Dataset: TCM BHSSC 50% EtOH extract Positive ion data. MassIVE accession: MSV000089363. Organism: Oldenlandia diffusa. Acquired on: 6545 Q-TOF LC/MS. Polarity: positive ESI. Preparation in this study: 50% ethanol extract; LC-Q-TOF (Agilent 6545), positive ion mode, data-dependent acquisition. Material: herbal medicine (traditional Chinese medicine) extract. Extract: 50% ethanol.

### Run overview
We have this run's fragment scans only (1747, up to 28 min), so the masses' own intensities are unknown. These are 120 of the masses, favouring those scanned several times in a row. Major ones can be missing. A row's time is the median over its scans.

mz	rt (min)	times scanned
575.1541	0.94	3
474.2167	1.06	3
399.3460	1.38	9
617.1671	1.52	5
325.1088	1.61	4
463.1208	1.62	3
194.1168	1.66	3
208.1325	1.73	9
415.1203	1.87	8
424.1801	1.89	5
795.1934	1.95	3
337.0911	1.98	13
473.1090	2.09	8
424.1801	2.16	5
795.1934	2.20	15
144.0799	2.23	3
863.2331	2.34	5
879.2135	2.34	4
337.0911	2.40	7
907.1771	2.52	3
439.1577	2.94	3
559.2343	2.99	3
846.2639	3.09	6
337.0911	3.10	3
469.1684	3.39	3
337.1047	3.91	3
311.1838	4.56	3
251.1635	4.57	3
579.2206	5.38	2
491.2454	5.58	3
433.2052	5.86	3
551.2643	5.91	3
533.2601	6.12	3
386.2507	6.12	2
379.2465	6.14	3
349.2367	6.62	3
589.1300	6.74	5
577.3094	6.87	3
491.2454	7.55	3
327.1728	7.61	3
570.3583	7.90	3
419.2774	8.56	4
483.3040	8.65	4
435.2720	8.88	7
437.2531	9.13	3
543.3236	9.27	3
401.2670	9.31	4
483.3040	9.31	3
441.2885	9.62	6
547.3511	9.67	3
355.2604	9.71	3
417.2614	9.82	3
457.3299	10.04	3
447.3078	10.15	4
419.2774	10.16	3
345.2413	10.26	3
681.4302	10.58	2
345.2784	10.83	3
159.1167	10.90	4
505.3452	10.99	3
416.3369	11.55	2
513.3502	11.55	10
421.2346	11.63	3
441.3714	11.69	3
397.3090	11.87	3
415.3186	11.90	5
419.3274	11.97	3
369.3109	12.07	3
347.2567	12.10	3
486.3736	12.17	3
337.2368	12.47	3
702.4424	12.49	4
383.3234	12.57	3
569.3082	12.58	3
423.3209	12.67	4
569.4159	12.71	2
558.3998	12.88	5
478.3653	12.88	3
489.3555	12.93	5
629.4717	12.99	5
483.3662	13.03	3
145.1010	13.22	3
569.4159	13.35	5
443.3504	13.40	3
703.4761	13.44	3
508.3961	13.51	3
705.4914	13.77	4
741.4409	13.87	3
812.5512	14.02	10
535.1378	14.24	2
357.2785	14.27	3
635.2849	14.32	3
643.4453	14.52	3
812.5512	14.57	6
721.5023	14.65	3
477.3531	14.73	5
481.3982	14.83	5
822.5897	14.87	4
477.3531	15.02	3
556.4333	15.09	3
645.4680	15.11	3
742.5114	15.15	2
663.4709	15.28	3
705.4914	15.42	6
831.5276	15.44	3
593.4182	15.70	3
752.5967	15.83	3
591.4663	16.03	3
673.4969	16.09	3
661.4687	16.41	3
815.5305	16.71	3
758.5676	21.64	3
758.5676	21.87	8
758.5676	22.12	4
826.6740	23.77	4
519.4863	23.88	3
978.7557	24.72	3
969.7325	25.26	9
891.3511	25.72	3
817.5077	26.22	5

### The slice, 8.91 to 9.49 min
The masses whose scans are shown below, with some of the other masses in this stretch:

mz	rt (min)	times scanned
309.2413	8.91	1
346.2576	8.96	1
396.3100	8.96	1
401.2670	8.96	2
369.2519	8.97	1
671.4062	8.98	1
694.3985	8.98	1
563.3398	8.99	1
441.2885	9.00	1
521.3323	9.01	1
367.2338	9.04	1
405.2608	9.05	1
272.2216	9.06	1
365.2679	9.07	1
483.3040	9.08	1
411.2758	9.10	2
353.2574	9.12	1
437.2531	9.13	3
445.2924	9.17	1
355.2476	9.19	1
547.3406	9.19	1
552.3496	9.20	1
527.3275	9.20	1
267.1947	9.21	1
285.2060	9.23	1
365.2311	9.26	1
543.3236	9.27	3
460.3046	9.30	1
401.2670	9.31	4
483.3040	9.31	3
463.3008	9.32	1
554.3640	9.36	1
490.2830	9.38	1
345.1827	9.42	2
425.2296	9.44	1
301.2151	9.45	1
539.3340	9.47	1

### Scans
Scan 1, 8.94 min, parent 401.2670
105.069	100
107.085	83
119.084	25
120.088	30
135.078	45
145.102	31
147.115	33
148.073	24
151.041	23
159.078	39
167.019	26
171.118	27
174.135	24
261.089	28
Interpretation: Ion formula probably C23H38NaO4+. This ion alone may not settle the call. (p = 0.81).
Annotated peaks: 159.078 C9H12NaO+; 147.115 C11H15+; 145.102 C11H13+; 135.078 C7H12NaO+; 107.085 C8H11+; 105.069 C8H9+

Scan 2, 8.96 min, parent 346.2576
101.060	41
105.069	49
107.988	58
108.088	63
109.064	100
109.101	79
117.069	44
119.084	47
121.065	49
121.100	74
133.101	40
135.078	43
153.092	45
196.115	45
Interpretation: Ion formula probably C18H36NO5+. This ion alone may not settle the call. (p = 0.75).
Annotated peaks: 153.092 C9H13O2+; 121.065 C8H9O+; 119.084 C9H11+; 117.069 C9H9+; 109.101 C8H13+; 109.064 C7H9O+; 105.069 C8H9+; 101.060 C5H9O2+

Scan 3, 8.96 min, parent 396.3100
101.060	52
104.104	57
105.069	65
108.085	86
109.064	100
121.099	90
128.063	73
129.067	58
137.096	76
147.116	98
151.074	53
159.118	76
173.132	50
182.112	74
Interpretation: Ion formula probably C23H42NO4+. (p = 0.82).
Annotated peaks: 173.132 C13H17+; 159.118 C12H15+; 151.074 C9H11O2+; 147.116 C11H15+; 137.096 C9H13O+; 109.064 C7H9O+; 105.069 C8H9+; 101.060 C5H9O2+

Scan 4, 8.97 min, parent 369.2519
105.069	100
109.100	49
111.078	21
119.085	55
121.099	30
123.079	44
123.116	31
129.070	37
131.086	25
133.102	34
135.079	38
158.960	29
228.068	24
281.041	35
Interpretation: Fragments with one fitting formula: 131.086 C10H11+, 129.070 C10H9+, 123.116 C9H15+, 119.085 C9H11+. Formula candidates: C23H33N2O2+, score 0.14. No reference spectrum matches.

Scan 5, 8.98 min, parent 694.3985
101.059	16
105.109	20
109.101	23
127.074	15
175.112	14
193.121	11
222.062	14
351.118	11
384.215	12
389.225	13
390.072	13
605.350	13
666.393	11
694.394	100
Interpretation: Fragments with one fitting formula: 109.101 C8H13+. No formula scored well. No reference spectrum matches.

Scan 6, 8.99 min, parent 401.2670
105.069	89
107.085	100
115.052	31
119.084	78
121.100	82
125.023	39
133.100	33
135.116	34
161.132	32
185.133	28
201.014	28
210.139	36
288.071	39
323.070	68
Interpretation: Ion formula probably C23H38NaO4+. This ion alone may not settle the call. (p = 0.80).
Annotated peaks: 185.133 C14H17+; 161.132 C12H17+; 135.116 C10H15+; 125.023 C6H5O3+; 119.084 C9H11+; 107.085 C8H11+; 105.069 C8H9+

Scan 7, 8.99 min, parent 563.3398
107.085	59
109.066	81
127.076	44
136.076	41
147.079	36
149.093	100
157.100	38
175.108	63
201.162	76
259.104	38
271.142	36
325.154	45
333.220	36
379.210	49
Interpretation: Fragments with one fitting formula: 127.076 C7H11O2+, 109.066 C7H9O+. No formula scored well. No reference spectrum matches.

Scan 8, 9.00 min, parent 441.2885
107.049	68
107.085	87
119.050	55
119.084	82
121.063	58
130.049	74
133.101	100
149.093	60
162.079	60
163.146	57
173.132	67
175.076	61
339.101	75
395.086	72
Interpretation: Fragments with one fitting formula: 173.132 C13H17+, 107.085 C8H11+. No formula scored well. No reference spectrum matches.

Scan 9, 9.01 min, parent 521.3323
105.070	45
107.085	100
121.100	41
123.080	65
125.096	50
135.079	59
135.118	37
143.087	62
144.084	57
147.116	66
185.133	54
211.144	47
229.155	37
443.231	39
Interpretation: Fragments with one fitting formula: 147.116 C11H15+, 105.070 C8H9+. No formula scored well. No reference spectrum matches.

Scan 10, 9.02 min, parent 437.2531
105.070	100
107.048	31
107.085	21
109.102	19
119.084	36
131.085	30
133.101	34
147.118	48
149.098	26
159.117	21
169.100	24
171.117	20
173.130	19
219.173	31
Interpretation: Ion formula probably C24H37O7+. (p = 0.79).
Annotated peaks: 219.173 C15H23O+; 171.117 C13H15+; 169.100 C13H13+; 159.117 C12H15+; 147.118 C11H15+; 131.085 C10H11+; 119.084 C9H11+; 109.102 C8H13+; 107.085 C8H11+; 107.048 C7H7O+; 105.070 C8H9+

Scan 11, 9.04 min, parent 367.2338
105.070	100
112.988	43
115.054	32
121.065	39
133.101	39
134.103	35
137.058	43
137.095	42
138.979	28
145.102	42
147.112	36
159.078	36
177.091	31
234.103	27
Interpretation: Fragments with one fitting formula: 145.102 C11H13+, 115.054 C9H7+, 105.070 C8H9+. No formula scored well. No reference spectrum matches.

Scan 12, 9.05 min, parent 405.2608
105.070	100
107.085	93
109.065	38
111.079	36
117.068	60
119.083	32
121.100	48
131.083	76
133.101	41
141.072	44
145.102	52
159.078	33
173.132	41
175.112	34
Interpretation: Ion formula probably C24H37O5+. (p = 0.59).
Annotated peaks: 175.112 C12H15O+; 173.132 C13H17+; 145.102 C11H13+; 111.079 C7H11O+; 109.065 C7H9O+; 107.085 C8H11+; 105.070 C8H9+

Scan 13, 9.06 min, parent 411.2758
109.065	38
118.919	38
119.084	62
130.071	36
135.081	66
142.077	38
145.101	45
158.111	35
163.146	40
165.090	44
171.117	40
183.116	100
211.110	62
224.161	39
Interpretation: Fragments with one fitting formula: 171.117 C13H15+, 145.101 C11H13+. No formula scored well. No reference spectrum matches.

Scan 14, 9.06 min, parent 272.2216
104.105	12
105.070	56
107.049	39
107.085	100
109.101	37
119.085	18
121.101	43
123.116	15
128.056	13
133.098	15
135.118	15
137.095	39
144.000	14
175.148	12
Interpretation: C15H30NO3+; most likely C15H26O3 as [M+NH4]+. No structure assigned. (p = 0.95).
Annotated peaks: 175.148 C13H19+; 137.095 C9H13O+; 123.116 C9H15+; 119.085 C9H11+; 109.101 C8H13+; 107.085 C8H11+; 107.049 C7H7O+; 105.070 C8H9+

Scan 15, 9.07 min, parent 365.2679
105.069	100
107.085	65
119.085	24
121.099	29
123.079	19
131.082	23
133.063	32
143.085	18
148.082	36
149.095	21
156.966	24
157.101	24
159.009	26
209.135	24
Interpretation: Ion formula probably C22H37O4+. (p = 0.87).
Annotated peaks: 157.101 C12H13+; 149.095 C10H13O+; 143.085 C11H11+; 133.063 C9H9O+; 123.079 C8H11O+; 119.085 C9H11+; 107.085 C8H11+; 105.069 C8H9+

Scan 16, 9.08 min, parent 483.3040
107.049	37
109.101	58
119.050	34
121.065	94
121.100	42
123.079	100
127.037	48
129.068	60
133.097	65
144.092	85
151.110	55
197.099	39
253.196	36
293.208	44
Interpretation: Fragments with one fitting formula: 109.101 C8H13+. No formula scored well. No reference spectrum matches.

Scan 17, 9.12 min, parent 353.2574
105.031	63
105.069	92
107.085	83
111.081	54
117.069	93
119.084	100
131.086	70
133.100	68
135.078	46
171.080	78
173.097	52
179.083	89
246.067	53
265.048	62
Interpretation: Fragments with one fitting formula: 131.086 C10H11+, 111.081 C7H11O+, 105.069 C8H9+. No formula scored well. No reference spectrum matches.

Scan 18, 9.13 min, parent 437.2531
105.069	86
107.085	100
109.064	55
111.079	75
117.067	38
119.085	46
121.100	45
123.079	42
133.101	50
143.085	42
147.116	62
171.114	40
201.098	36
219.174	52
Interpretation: Ion formula probably C24H37O7+. (p = 0.70).
Annotated peaks: 219.174 C15H23O+; 147.116 C11H15+; 143.085 C11H11+; 119.085 C9H11+; 111.079 C7H11O+; 109.064 C7H9O+; 107.085 C8H11+; 105.069 C8H9+

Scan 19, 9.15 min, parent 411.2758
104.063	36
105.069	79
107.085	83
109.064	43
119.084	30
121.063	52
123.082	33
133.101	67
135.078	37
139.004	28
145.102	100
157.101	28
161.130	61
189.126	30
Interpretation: Fragments with one fitting formula: 157.101 C12H13+, 105.069 C8H9+. No formula scored well. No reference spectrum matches.

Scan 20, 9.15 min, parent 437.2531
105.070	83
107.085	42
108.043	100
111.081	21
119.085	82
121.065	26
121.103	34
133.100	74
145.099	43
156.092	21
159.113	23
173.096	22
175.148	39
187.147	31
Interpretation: Ion formula probably C24H37O7+. This scan alone may not settle the call. (p = 0.69).
Annotated peaks: 187.147 C14H19+; 175.148 C13H19+; 173.096 C12H13O+; 145.099 C11H13+; 121.065 C8H9O+; 119.085 C9H11+; 111.081 C7H11O+; 107.085 C8H11+; 105.070 C8H9+

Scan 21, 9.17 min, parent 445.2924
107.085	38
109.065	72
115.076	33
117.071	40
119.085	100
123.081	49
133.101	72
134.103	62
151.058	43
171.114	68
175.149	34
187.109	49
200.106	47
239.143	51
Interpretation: Fragments with one fitting formula: 123.081 C8H11O+, 115.076 C6H11O2+. No formula scored well. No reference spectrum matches.

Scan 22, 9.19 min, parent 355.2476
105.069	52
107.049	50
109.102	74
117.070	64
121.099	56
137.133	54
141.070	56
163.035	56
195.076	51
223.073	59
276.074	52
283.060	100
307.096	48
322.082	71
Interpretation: Ion formula probably C20H35O5+. Much of the strong signal is not assigned to this ion.

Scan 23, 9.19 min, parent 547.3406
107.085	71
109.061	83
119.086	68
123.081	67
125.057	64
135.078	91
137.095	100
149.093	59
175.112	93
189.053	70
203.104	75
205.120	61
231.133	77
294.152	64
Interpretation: No formula scored well. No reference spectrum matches.

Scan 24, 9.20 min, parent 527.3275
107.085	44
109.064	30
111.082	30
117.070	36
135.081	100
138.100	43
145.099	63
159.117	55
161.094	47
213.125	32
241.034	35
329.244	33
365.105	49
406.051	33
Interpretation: Fragments with one fitting formula: 159.117 C12H15+, 117.070 C9H9+, 107.085 C8H11+. No formula scored well. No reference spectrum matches.

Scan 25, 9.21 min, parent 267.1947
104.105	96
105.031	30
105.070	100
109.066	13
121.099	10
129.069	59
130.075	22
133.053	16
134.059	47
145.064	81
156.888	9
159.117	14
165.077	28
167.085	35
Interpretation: Fragments with one fitting formula: 109.066 C7H9O+, 105.070 C8H9+, 104.105 C5H14NO+. No formula scored well. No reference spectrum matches.

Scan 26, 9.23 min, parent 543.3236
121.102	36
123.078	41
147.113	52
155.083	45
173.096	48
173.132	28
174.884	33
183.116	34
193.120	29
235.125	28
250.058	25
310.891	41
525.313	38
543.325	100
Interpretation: Precursor loses H2O to 525.313. Fragments with one fitting formula: 173.132 C13H17+. No formula scored well. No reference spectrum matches.

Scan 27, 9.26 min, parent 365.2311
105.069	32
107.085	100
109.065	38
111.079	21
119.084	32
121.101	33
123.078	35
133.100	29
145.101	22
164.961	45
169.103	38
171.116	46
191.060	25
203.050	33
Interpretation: Composition C21H33O5+; not identified further. (p = 0.97).
Annotated peaks: 171.116 C13H15+; 145.101 C11H13+; 119.084 C9H11+; 111.079 C7H11O+; 109.065 C7H9O+; 107.085 C8H11+; 105.069 C8H9+
Chance of each structure for C21H32O5 [M+H]+: 20alpha-Dihydrocortisol, CC12CCC(=O)C=C1CCC1C2C(O)CC2(C)C1CCC2(O)C(O)CO 0.13; not listed 0.87

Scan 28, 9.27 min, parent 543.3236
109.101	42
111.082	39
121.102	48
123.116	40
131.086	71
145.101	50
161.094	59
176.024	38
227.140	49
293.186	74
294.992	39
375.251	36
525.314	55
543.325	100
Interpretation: Precursor loses H2O to 525.314. Fragments with one fitting formula: 145.101 C11H13+, 131.086 C10H11+, 123.116 C9H15+, 109.101 C8H13+. No formula scored well. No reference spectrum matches.

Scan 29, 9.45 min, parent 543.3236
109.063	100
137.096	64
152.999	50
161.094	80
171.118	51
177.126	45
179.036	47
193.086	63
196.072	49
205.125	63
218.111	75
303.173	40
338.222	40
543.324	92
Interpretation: No formula scored well. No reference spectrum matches.

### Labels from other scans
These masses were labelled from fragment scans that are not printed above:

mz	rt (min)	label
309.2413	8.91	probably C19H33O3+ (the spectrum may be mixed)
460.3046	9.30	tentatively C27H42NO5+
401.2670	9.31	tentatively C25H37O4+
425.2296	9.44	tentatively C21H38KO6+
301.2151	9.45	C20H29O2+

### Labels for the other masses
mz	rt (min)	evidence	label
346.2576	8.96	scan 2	tentatively C18H36NO5+
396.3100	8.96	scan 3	tentatively C23H42NO4+
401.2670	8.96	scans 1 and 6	tentatively C23H38NaO4+
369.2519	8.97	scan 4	unlabelled
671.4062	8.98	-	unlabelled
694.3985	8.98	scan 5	unlabelled
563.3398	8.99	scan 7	unlabelled
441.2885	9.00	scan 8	unlabelled
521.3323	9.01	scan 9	unlabelled
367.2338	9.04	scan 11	unlabelled
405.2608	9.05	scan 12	tentatively C24H37O5+
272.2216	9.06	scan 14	probably C15H26O3 [M+NH4]+
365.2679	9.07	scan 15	tentatively C22H37O4+
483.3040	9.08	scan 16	unlabelled
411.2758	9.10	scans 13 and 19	unlabelled
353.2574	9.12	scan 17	unlabelled
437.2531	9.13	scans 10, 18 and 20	tentatively C24H37O7+
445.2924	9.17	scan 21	unlabelled
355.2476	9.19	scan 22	tentatively C20H35O5+ (the spectrum may be mixed)
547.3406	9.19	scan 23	unlabelled
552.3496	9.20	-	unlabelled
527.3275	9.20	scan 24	unlabelled
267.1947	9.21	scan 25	unlabelled
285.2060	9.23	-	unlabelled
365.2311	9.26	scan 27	C21H33O5+
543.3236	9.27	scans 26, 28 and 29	unlabelled
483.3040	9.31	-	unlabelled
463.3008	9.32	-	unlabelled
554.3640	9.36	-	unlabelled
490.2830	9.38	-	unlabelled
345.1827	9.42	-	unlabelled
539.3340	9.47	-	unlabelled